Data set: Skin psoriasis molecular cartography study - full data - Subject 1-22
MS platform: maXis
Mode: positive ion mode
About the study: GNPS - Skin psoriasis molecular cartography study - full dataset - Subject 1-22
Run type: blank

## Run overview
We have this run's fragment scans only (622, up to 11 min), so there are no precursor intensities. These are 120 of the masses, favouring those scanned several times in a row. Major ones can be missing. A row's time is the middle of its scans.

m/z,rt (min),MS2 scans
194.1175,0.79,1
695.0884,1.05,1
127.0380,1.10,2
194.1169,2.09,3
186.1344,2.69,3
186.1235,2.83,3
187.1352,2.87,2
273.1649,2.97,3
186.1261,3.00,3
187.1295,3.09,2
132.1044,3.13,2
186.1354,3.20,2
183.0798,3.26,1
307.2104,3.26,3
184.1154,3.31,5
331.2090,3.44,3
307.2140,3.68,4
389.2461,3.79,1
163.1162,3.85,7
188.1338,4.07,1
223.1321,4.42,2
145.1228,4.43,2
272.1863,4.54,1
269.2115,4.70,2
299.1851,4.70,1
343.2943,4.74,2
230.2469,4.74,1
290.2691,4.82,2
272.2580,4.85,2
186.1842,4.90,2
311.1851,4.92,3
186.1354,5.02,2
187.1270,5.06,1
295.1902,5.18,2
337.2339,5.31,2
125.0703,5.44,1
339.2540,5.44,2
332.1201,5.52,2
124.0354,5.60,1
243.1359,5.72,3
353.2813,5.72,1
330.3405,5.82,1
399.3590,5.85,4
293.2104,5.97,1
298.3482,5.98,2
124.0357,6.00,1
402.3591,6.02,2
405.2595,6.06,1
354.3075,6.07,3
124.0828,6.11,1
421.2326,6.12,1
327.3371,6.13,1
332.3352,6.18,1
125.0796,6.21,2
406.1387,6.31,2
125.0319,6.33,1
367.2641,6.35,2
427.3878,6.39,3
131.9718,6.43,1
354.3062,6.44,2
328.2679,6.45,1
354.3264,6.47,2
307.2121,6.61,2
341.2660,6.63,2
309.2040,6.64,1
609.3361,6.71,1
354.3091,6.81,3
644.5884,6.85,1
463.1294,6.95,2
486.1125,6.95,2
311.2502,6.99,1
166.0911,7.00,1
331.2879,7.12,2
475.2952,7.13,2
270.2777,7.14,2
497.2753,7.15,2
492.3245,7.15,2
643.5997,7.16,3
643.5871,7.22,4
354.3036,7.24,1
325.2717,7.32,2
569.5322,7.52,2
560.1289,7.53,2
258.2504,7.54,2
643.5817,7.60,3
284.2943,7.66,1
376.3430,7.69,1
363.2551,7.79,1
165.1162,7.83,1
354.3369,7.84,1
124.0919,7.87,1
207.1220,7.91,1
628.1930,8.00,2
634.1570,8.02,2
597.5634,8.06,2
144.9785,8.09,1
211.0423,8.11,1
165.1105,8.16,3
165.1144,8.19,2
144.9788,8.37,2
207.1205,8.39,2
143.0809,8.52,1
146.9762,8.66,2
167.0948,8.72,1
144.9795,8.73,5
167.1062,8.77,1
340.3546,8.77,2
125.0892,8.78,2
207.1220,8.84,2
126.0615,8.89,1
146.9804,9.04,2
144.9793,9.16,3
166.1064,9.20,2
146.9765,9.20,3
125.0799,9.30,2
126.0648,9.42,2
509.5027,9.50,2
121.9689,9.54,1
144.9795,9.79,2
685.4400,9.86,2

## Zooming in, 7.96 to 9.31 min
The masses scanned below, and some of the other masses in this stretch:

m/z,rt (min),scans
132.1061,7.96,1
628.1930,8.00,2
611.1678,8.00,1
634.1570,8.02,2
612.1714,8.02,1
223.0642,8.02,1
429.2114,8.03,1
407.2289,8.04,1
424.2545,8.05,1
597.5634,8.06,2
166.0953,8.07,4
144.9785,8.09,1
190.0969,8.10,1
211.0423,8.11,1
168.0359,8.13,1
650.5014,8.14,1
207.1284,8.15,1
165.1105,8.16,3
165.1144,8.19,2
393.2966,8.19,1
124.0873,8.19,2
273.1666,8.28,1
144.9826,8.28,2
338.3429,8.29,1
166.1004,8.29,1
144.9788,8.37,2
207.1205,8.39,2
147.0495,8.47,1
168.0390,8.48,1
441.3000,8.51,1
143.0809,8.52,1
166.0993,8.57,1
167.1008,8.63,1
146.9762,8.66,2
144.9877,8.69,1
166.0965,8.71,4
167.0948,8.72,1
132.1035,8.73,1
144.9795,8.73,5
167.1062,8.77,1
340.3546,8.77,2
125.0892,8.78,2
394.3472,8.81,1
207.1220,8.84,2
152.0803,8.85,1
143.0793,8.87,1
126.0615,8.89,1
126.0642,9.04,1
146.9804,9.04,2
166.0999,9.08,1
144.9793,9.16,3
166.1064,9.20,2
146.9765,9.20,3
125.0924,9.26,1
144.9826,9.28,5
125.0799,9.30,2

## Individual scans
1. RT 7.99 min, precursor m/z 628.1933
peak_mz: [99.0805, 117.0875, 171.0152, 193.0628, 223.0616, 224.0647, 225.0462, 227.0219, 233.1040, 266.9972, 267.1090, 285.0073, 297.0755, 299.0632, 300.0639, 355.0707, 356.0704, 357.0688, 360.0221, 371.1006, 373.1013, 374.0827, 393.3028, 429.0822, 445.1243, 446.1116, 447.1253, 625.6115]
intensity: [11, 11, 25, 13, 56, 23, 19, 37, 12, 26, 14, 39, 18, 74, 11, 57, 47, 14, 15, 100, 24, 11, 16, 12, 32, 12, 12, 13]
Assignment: Reads as siloxane background ion. A better scan would help confirm this.

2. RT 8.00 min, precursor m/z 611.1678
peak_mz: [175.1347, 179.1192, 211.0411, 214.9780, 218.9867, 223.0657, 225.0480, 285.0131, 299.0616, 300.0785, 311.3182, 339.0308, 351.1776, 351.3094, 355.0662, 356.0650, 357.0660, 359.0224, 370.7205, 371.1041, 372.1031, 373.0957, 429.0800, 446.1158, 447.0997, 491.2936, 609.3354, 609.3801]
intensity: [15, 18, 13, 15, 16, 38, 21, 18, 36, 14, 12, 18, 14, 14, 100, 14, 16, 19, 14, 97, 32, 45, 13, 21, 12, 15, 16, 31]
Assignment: Reads as siloxane background ion. A better scan would help confirm this.

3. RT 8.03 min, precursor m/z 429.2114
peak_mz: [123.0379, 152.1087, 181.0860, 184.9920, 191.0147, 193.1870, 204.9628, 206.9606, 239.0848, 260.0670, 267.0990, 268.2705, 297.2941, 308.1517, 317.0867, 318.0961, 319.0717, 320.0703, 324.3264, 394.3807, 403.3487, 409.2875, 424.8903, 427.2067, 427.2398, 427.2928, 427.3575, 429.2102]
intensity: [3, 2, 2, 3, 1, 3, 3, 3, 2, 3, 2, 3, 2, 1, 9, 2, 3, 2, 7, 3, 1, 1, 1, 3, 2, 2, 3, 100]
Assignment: Tentative composition C20H38NaO4S2+. This ion alone may not settle the call.

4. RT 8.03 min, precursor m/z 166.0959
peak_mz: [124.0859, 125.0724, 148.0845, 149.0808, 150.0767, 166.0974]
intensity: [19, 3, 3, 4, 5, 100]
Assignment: Neutral losses: H2O to 148.0845, C2H2O to 124.0859. Formula: undetermined. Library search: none.

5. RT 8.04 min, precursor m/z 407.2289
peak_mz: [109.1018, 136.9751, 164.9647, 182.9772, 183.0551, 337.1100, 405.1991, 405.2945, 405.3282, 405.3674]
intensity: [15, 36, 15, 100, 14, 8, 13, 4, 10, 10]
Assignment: C20H39O4S2+; most likely C20H38O4S2 as [M+H]+. No structure assigned. A better scan would help confirm this.
Annotated peaks: m/z 109.1018 C8H13+; m/z 182.9772 C4H7O4S2+
Ranked candidates for C20H38O4S2 [M+H]+: CCCCC(CC)COC(=O)CSSCC(=O)OCC(CC)CCCC, p=0.24; octyl 2-[(2-octoxy-2-oxoethyl)disulfanyl]acetate, CCCCCCCCOC(=O)CSSCC(=O)OCCCCCCCC, p=0.03; CC(C)CC(C)CCOC(=O)CSSCC(=O)OCCC(C)CC(C)C, p=0.03; none of these, p=0.70

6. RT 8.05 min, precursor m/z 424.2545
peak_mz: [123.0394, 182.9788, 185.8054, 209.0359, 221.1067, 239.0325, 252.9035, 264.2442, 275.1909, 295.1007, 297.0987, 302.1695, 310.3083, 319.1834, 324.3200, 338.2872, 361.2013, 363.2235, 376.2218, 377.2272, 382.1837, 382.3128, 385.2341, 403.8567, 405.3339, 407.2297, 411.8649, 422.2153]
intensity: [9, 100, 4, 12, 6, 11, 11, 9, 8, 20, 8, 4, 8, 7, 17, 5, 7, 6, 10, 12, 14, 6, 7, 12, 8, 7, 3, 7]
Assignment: Comes out with scan 5, and together they fit one molecule, C20H38O4S2, as [M+H]+ there and [M+NH4]+ here. So this ion is probably C20H42NO4S2+.
Annotated peaks: m/z 182.9788 C4H7O4S2+; m/z 295.1007 C12H23O4S2+; m/z 310.3083 C20H40NO+; m/z 407.2297 C20H39O4S2+ (NH3 lost)
Ranked candidates for C20H38O4S2 [M+NH4]+: CCCCC(CC)COC(=O)CSSCC(=O)OCC(CC)CCCC, p=0.38; none of these, p=0.62

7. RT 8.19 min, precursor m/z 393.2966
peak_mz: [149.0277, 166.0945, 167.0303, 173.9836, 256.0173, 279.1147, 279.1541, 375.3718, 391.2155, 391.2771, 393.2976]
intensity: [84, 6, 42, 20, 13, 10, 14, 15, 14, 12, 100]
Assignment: Composition C22H42NaO4+; not identified further. A better scan would help confirm this.

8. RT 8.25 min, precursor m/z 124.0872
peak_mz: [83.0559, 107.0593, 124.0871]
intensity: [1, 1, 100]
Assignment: Composition C6H10N3+; not identified further. A better scan would help confirm this.

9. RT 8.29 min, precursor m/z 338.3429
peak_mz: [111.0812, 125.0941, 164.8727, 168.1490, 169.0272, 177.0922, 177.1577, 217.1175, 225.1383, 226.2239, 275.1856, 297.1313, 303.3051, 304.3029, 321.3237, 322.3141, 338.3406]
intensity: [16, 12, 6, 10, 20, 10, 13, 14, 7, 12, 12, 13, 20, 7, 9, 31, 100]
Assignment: Composition C22H44NO+; not identified further. A better scan would help confirm this.

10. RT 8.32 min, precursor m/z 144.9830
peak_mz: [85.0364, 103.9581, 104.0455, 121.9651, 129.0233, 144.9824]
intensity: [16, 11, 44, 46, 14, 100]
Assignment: Tentative composition C5H2N2NaS+. Some main peaks are unassigned, so the spectrum may be mixed.

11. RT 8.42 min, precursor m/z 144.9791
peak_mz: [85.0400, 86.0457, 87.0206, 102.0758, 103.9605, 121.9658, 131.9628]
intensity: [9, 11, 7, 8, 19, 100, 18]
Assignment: Reads as inorganic or metal-containing ion.

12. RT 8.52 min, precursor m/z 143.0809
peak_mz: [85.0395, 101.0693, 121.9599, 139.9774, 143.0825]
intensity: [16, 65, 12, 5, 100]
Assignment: Tentative composition C6H11N2O2+. A better scan would help confirm this.

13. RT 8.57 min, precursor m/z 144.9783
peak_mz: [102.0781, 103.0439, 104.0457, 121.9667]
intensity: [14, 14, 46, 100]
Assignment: Reads as inorganic or metal-containing ion. A better scan would help confirm this.

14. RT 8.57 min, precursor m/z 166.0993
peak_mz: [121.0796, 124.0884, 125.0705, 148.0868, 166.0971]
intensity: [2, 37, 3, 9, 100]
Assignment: C8H12N3O+; most likely C8H11N3O as [M+H]+. No structure assigned.

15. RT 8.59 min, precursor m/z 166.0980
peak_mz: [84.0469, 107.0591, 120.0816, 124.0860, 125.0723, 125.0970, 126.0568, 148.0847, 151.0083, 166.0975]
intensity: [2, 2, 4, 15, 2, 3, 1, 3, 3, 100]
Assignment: C8H12N3O+; most likely C8H11N3O as [M+H]+. No structure assigned. A better scan would help confirm this.
Annotated peaks: m/z 107.0591 C6H7N2+ (C2H5NO lost); m/z 124.0860 C6H10N3+ (C2H2O lost); m/z 166.0975 C8H12N3O+ precursor

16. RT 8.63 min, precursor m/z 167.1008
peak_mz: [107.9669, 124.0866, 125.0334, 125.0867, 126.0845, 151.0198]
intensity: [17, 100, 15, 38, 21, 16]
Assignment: Composition C8H12N3O+; not identified further. What was isolated is the M+1 isotope of that ion.

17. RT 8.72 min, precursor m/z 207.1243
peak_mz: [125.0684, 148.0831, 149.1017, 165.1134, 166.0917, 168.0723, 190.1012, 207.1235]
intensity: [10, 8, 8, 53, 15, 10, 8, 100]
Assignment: Composition C10H15N4O+; not identified further. A better scan would help confirm this.

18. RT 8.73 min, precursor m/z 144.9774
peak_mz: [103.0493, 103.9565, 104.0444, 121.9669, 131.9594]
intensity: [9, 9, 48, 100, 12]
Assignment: Reads as inorganic or metal-containing ion.

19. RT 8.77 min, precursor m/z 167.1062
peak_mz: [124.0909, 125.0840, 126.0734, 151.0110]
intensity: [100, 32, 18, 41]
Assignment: Tentative composition C10H15O2+.

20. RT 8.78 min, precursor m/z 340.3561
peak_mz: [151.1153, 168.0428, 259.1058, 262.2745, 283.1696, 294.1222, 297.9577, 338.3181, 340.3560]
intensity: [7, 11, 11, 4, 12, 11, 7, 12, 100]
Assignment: Tentative composition C22H46NO+. A better scan would help confirm this.

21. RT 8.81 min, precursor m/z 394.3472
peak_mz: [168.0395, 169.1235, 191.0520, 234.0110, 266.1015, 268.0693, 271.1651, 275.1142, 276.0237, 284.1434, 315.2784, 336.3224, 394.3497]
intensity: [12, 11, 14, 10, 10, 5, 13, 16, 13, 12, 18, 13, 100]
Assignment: Tentative composition C28H44N+. A better scan would help confirm this. Some main peaks are unassigned, so the spectrum may be mixed.

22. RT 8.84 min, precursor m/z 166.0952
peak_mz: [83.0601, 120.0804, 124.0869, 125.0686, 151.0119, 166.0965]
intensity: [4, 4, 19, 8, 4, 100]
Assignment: Low-mass fragments fit 120.0804 C8H10N+, 83.0601 C4H7N2+. Possible markers: 120.0804 (phenylalanine immonium). Formula: undetermined. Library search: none.

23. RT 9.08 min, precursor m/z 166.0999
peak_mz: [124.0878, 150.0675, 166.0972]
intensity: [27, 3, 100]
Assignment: C8H12N3O+; most likely C8H11N3O as [M+H]+. No structure assigned.
Annotated peaks: m/z 124.0878 C6H10N3+ (C2H2O lost); m/z 166.0972 C8H12N3O+ precursor

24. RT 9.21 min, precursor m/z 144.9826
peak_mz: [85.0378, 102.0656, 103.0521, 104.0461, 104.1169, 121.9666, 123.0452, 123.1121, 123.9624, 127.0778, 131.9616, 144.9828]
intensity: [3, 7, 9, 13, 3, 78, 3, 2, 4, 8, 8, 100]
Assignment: Tentative composition C2H7ClO3P+. A better scan would help confirm this.

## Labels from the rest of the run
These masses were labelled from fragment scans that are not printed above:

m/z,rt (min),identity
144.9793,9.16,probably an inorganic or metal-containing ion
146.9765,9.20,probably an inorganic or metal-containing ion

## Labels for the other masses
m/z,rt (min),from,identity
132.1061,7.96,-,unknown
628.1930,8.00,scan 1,probably a siloxane background ion
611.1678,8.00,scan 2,probably a siloxane background ion
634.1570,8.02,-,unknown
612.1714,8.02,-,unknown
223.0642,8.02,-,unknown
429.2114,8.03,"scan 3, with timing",probably [M+Na]+ of the molecule that gives 407.2289 (C20H38O4S2)
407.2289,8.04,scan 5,probably C20H38O4S2 [M+H]+
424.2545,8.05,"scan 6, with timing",probably [M+NH4]+ of the molecule that gives 407.2289 (C20H38O4S2)
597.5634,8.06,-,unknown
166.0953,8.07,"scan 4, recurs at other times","unknown (perhaps background, or a peak's tail)"
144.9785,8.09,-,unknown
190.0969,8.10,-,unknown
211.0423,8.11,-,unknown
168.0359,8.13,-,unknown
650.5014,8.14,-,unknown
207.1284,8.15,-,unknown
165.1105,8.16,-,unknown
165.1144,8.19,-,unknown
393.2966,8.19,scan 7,probably C22H42NaO4+
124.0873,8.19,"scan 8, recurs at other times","probably C6H10N3+ (perhaps background, or a peak's tail)"
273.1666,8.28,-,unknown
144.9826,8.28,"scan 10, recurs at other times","tentatively C5H2N2NaS+ (the spectrum may be mixed) (perhaps background, or a peak's tail)"
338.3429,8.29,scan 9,probably C22H44NO+
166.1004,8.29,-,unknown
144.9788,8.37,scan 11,probably an inorganic or metal-containing ion
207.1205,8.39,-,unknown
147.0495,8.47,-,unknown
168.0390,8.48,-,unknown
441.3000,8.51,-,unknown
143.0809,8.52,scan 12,tentatively C6H11N2O2+
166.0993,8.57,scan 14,probably C8H11N3O [M+H]+
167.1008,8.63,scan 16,perhaps an isotope peak of C8H12N3O+
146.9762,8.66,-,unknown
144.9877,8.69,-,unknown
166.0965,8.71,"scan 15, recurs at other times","probably C8H11N3O [M+H]+ (perhaps background, or a peak's tail)"
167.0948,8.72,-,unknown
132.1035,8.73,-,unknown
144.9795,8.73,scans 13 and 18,probably an inorganic or metal-containing ion
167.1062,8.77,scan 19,tentatively C10H15O2+
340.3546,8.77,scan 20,tentatively C22H46NO+
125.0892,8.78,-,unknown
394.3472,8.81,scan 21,tentatively C28H44N+ (the spectrum may be mixed)
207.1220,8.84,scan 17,probably C10H15N4O+
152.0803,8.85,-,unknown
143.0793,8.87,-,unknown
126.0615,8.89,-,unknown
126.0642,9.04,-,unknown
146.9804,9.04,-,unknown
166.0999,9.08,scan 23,probably C8H11N3O [M+H]+
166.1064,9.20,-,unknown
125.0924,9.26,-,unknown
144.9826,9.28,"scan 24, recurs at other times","tentatively C2H7ClO3P+ (perhaps background, or a peak's tail)"
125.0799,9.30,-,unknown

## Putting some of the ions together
- At 8.04 min, 3 masses probably come from one molecule, C20H38O4S2: 407.2289 [M+H]+, 429.2114 [M+Na]+ and 424.2545 [M+NH4]+.